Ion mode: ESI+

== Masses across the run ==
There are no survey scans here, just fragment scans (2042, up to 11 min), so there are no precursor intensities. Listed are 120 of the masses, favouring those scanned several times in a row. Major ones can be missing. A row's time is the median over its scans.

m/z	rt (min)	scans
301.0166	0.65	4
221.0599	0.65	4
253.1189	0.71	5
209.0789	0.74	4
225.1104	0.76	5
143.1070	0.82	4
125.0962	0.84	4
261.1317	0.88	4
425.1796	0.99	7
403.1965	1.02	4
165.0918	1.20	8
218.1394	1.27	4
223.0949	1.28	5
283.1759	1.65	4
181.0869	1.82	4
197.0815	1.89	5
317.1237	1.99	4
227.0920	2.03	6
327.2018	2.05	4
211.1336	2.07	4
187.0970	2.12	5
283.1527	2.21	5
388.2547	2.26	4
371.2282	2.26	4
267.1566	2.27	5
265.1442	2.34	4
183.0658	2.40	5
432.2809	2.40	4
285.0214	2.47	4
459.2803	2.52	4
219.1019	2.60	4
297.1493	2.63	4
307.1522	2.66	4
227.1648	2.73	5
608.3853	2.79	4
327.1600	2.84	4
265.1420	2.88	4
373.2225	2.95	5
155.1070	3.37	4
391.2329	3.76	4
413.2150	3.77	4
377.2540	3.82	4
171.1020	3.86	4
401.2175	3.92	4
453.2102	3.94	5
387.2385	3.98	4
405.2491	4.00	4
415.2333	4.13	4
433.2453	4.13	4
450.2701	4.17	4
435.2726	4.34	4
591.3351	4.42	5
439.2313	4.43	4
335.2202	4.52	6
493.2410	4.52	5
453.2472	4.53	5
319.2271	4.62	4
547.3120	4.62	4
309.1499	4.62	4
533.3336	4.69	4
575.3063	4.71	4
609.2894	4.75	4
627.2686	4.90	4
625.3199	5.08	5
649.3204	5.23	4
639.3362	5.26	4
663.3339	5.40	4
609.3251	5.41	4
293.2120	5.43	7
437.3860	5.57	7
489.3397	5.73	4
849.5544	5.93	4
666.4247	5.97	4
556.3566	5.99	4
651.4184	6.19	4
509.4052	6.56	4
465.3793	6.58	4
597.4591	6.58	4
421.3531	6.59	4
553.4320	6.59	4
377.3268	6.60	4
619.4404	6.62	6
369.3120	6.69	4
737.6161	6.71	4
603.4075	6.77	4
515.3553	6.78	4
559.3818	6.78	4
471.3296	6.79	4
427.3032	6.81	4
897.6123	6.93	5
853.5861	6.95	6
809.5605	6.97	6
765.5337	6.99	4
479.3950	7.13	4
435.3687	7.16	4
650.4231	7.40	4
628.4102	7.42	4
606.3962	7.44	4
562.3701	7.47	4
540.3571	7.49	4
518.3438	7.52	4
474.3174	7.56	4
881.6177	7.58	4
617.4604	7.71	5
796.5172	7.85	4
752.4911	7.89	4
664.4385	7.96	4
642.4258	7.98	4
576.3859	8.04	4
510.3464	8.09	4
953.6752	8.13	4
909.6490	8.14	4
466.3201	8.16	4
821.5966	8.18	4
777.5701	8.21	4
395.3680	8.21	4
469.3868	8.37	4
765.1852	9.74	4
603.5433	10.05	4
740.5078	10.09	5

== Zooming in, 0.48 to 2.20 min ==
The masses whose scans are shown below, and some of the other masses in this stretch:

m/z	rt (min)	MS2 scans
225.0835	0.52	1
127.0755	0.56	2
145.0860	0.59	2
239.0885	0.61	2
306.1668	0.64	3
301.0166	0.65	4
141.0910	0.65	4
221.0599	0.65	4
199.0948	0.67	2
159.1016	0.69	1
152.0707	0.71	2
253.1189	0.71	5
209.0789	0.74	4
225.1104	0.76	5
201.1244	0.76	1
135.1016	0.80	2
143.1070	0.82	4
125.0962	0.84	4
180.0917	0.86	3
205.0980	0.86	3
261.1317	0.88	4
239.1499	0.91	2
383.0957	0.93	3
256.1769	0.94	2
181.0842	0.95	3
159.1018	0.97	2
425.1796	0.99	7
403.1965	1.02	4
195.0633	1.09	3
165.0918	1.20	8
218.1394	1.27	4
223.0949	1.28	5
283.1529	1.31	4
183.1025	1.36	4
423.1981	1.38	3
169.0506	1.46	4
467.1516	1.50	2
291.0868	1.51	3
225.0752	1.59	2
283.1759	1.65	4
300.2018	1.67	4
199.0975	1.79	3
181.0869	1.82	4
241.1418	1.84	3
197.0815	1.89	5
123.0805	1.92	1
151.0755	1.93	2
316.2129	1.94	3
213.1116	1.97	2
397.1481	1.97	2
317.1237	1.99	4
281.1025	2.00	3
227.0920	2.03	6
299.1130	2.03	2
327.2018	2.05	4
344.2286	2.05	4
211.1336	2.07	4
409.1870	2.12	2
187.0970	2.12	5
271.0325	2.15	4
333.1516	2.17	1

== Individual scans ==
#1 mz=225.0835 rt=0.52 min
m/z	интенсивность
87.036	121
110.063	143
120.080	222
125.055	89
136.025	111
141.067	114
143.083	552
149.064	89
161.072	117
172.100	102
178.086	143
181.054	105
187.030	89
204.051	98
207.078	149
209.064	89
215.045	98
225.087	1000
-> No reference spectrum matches. Formula: undetermined.

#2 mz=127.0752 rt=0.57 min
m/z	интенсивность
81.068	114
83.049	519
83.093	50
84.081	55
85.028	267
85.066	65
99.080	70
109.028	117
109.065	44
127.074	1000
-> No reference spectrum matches. Formula: undetermined. Losses from the precursor: CO to 99.080, C2H2O to 85.066, C3H6 to 85.028. By mass alone: 109.065 C7H9O+, 85.066 C5H9O+.

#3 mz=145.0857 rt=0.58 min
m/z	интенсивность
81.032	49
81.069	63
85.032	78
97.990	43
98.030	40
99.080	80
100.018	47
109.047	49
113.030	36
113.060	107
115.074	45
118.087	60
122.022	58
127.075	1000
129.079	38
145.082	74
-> Assigned product ions: 127.075 C7H11O2+, 113.060 C6H9O2+. Likely formula C7H12O3 ([M+H]+, ion C7H13O3+). Confidence 0.84.

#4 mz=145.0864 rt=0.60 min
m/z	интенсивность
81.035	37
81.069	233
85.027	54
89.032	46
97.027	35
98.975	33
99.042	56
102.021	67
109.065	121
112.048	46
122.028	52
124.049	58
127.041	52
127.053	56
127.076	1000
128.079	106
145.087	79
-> Likely formula C7H12O3 ([M+H]+, ion C7H13O3+). This scan alone may not settle the call. Confidence 0.82.

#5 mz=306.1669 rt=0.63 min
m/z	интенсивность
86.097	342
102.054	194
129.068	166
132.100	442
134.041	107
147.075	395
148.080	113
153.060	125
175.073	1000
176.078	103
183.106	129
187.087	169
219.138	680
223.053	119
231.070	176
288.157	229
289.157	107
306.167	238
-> Tentative composition C12H24N3O6+. This scan alone may not settle the call.

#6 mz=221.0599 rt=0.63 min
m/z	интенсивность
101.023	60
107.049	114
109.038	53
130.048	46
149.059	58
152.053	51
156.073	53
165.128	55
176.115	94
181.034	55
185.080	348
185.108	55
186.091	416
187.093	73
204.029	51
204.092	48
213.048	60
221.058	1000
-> Tentative composition C10H10ClN4+. This scan alone may not settle the call.

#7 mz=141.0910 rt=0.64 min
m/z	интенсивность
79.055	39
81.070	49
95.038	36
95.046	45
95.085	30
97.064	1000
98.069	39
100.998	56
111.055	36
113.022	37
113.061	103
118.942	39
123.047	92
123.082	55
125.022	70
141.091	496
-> Composition C8H13O2+; not identified further. This scan alone may not settle the call.

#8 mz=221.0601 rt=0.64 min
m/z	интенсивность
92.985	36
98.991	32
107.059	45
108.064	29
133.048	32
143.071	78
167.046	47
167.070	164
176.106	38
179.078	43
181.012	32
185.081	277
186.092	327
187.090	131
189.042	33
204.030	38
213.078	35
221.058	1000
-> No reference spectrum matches. Formula: undetermined. By mass alone: 143.071 C7H11O3+.

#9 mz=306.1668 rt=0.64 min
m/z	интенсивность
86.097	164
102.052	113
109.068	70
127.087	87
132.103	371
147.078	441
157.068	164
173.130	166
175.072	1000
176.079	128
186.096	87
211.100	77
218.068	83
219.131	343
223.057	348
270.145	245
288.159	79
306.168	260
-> Likely formula C12H23N3O6 ([M+H]+, ion C12H24N3O6+). This scan alone may not settle the call. Confidence 0.74.
Chance of each structure for C12H23N3O6 [M+H]+:
0.25 Ser-Ser-Leu, CC(C)CC(NC(=O)C(CO)NC(=O)C(N)CO)C(=O)O
0.08 Ser-Ser-Ile, CCC(C)C(NC(=O)C(CO)NC(=O)C(N)CO)C(=O)O
0.67 not listed

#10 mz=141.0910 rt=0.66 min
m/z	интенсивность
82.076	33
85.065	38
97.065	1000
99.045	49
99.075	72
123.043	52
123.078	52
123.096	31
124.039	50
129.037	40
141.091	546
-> Composition C8H13O2+; not identified further. This scan alone may not settle the call. Confidence 0.98.

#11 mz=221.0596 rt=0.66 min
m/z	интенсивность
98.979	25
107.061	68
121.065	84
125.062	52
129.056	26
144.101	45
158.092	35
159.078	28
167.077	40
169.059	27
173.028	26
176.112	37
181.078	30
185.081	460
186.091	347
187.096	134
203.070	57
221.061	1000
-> Composition C10H10ClN4+; not identified further. This scan alone may not settle the call.

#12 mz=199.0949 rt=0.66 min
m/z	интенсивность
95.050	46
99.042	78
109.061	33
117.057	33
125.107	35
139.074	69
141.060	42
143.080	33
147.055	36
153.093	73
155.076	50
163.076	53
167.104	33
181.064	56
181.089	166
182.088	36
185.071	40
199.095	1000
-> Tentative composition C8H16NaO4+. This scan alone may not settle the call.

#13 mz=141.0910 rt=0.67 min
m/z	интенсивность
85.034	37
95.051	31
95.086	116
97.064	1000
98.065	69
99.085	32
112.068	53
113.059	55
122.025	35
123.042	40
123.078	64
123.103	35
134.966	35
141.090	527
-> Composition C8H13O2+; not identified further. This scan alone may not settle the call. Confidence 0.98.

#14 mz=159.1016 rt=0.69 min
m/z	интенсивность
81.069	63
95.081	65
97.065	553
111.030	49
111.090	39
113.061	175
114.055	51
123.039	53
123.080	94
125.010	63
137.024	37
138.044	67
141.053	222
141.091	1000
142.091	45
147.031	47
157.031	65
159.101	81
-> Likely formula C8H14O3 ([M+H]+, ion C8H15O3+). This scan alone may not settle the call. Confidence 0.92.

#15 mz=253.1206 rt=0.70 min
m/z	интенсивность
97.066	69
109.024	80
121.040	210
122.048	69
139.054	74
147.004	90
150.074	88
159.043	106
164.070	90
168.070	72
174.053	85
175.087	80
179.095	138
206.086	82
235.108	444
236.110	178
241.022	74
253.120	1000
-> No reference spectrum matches. Formula: undetermined.

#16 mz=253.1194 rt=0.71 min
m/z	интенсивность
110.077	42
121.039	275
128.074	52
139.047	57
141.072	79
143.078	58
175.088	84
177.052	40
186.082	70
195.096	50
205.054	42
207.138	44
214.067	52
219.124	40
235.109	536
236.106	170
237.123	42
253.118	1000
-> Composition C12H17N2O4+; not identified further. This scan alone may not settle the call.

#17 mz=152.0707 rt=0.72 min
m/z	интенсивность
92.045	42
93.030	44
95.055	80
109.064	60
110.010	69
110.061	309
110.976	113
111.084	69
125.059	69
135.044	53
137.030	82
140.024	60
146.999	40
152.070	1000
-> Assigned ions: 135.044 C8H7O2+, 110.061 C6H8NO+. Likely formula C8H9NO2 ([M+H]+, ion C8H10NO2+).

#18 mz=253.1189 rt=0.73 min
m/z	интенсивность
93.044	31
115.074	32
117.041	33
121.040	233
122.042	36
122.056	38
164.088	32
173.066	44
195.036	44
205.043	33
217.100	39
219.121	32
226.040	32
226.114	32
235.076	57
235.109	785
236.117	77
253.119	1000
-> Likely formula C12H16N2O4 ([M+H]+, ion C12H17N2O4+). This scan alone may not settle the call. Confidence 0.82.

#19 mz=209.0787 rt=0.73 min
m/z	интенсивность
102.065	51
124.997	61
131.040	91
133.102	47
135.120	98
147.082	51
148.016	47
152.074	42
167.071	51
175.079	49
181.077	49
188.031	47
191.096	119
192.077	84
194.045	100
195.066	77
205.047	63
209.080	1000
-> Composition C9H14NaO4+; not identified further. This ion alone may not settle the call.

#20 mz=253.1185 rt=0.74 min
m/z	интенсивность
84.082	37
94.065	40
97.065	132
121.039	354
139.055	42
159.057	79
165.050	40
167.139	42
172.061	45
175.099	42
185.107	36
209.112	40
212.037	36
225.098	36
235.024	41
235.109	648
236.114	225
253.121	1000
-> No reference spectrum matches. Formula: undetermined. Losses from the precursor: H2O to 235.109. By mass alone: 94.065 C6H8N+.

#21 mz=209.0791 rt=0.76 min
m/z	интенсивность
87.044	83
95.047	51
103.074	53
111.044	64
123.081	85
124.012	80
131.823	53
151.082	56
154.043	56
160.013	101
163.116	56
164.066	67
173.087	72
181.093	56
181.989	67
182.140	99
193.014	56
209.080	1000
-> Tentative composition C9H14NaO4+. This ion alone may not settle the call.

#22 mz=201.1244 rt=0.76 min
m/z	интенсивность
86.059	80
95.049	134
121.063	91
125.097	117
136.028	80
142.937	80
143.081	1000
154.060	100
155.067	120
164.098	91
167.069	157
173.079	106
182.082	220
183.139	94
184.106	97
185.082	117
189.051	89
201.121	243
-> Tentative composition C9H17N2O3+. This scan alone may not settle the call.

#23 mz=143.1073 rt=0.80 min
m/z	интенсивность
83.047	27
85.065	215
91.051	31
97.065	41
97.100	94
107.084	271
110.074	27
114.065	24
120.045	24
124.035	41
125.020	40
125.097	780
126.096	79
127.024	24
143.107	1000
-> Likely formula C8H14O2 ([M+H]+, ion C8H15O2+). This scan alone may not settle the call. Confidence 0.74.

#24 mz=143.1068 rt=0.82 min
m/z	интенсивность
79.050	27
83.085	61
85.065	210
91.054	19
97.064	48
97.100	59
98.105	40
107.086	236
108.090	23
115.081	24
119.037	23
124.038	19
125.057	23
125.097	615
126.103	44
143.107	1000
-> Likely formula C8H14O2 ([M+H]+, ion C8H15O2+). This scan alone may not settle the call. Confidence 0.74.

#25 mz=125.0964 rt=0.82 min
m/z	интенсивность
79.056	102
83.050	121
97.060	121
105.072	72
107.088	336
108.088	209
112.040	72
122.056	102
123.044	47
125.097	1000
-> Composition C8H13O+; not identified further. This scan alone may not settle the call.

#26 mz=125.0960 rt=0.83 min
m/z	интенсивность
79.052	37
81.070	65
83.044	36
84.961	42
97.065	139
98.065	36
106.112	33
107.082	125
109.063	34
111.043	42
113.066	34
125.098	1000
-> Peaks explained: 97.065 C6H9O+, 81.070 C6H9+. Composition C8H13O+; not identified further.

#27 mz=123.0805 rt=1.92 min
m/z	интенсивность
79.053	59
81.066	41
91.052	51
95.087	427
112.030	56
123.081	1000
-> Composition C8H11O+; not identified further.

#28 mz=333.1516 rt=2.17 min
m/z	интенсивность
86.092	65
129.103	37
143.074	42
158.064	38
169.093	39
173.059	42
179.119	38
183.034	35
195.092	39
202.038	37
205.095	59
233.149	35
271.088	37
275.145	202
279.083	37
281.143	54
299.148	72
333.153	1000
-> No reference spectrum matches. Formula: undetermined. By mass alone: 129.103 C6H13N2O+.

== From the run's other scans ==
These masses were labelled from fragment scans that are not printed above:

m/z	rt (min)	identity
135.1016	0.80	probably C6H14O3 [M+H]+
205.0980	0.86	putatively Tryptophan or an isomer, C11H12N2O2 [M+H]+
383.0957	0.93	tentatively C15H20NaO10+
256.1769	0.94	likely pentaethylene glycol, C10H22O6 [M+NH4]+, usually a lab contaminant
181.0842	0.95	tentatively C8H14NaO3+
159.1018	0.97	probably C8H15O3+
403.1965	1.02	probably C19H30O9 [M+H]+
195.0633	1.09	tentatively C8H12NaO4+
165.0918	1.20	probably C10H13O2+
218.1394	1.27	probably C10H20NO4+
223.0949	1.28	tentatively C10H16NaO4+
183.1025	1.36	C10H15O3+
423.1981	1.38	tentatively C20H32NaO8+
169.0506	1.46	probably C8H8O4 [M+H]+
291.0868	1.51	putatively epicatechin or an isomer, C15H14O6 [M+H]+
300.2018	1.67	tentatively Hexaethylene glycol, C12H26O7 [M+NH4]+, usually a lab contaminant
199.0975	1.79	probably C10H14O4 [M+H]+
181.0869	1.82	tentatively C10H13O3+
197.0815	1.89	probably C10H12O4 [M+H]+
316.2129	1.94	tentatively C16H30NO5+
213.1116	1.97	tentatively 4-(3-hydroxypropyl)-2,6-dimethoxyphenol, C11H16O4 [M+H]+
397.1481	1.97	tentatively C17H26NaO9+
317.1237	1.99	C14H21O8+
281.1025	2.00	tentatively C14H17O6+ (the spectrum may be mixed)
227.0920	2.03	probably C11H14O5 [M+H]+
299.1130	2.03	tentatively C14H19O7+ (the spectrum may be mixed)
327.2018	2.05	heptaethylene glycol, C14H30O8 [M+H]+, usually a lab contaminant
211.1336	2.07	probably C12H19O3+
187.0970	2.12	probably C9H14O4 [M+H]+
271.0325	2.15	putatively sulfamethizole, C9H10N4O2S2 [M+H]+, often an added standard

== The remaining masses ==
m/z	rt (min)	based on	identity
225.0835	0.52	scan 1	unassigned
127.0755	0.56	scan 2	unassigned
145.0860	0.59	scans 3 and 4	probably C7H12O3 [M+H]+
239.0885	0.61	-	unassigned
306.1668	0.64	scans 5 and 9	probably C12H23N3O6 [M+H]+
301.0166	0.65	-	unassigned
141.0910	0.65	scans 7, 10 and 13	probably C8H13O2+
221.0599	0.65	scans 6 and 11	tentatively C10H10ClN4+
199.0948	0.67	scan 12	tentatively C8H16NaO4+
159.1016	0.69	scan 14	probably C8H14O3 [M+H]+
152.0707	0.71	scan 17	probably C8H9NO2 [M+H]+
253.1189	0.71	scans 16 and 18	probably C12H16N2O4 [M+H]+
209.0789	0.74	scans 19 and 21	probably C9H14NaO4+
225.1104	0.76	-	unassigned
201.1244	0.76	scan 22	tentatively C9H17N2O3+
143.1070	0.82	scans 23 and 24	probably C8H14O2 [M+H]+
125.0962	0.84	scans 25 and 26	probably C8H13O+
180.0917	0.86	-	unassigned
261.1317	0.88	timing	probably [M+Na]+ of the molecule that gives 256.1769 (likely pentaethylene glycol), usually a lab contaminant
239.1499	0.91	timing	probably [M+H]+ of the molecule that gives 256.1769 (likely pentaethylene glycol), usually a lab contaminant
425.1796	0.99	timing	probably [M+Na]+ of the molecule that gives 403.1965 (C19H30O9)
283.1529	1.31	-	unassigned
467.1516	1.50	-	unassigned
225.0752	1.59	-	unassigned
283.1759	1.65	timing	probably [M+H]+ of the molecule that gives 300.2018 (tentatively Hexaethylene glycol), usually a lab contaminant
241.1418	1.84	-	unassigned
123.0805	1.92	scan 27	probably C8H11O+
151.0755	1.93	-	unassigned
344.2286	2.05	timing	probably [M+NH4]+ of the molecule that gives 327.2018 (heptaethylene glycol), usually a lab contaminant
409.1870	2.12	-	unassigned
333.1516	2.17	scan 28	unassigned

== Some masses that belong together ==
- At 0.94 min, 3 masses probably come from one molecule, likely pentaethylene glycol (C10H22O6), usually a lab contaminant: 256.1769 [M+NH4]+, 239.1499 [M+H]+ and 261.1317 [M+Na]+.
- At 1.02 min, 2 masses probably come from one molecule, C19H30O9: 403.1965 [M+H]+ and 425.1796 [M+Na]+.
- At 1.67 min, 2 masses probably come from one molecule, tentatively Hexaethylene glycol (C12H26O7), usually a lab contaminant: 300.2018 [M+NH4]+ and 283.1759 [M+H]+.
- At 2.05 min, 2 masses probably come from one molecule, heptaethylene glycol (C14H30O8), usually a lab contaminant: 327.2018 [M+H]+ and 344.2286 [M+NH4]+.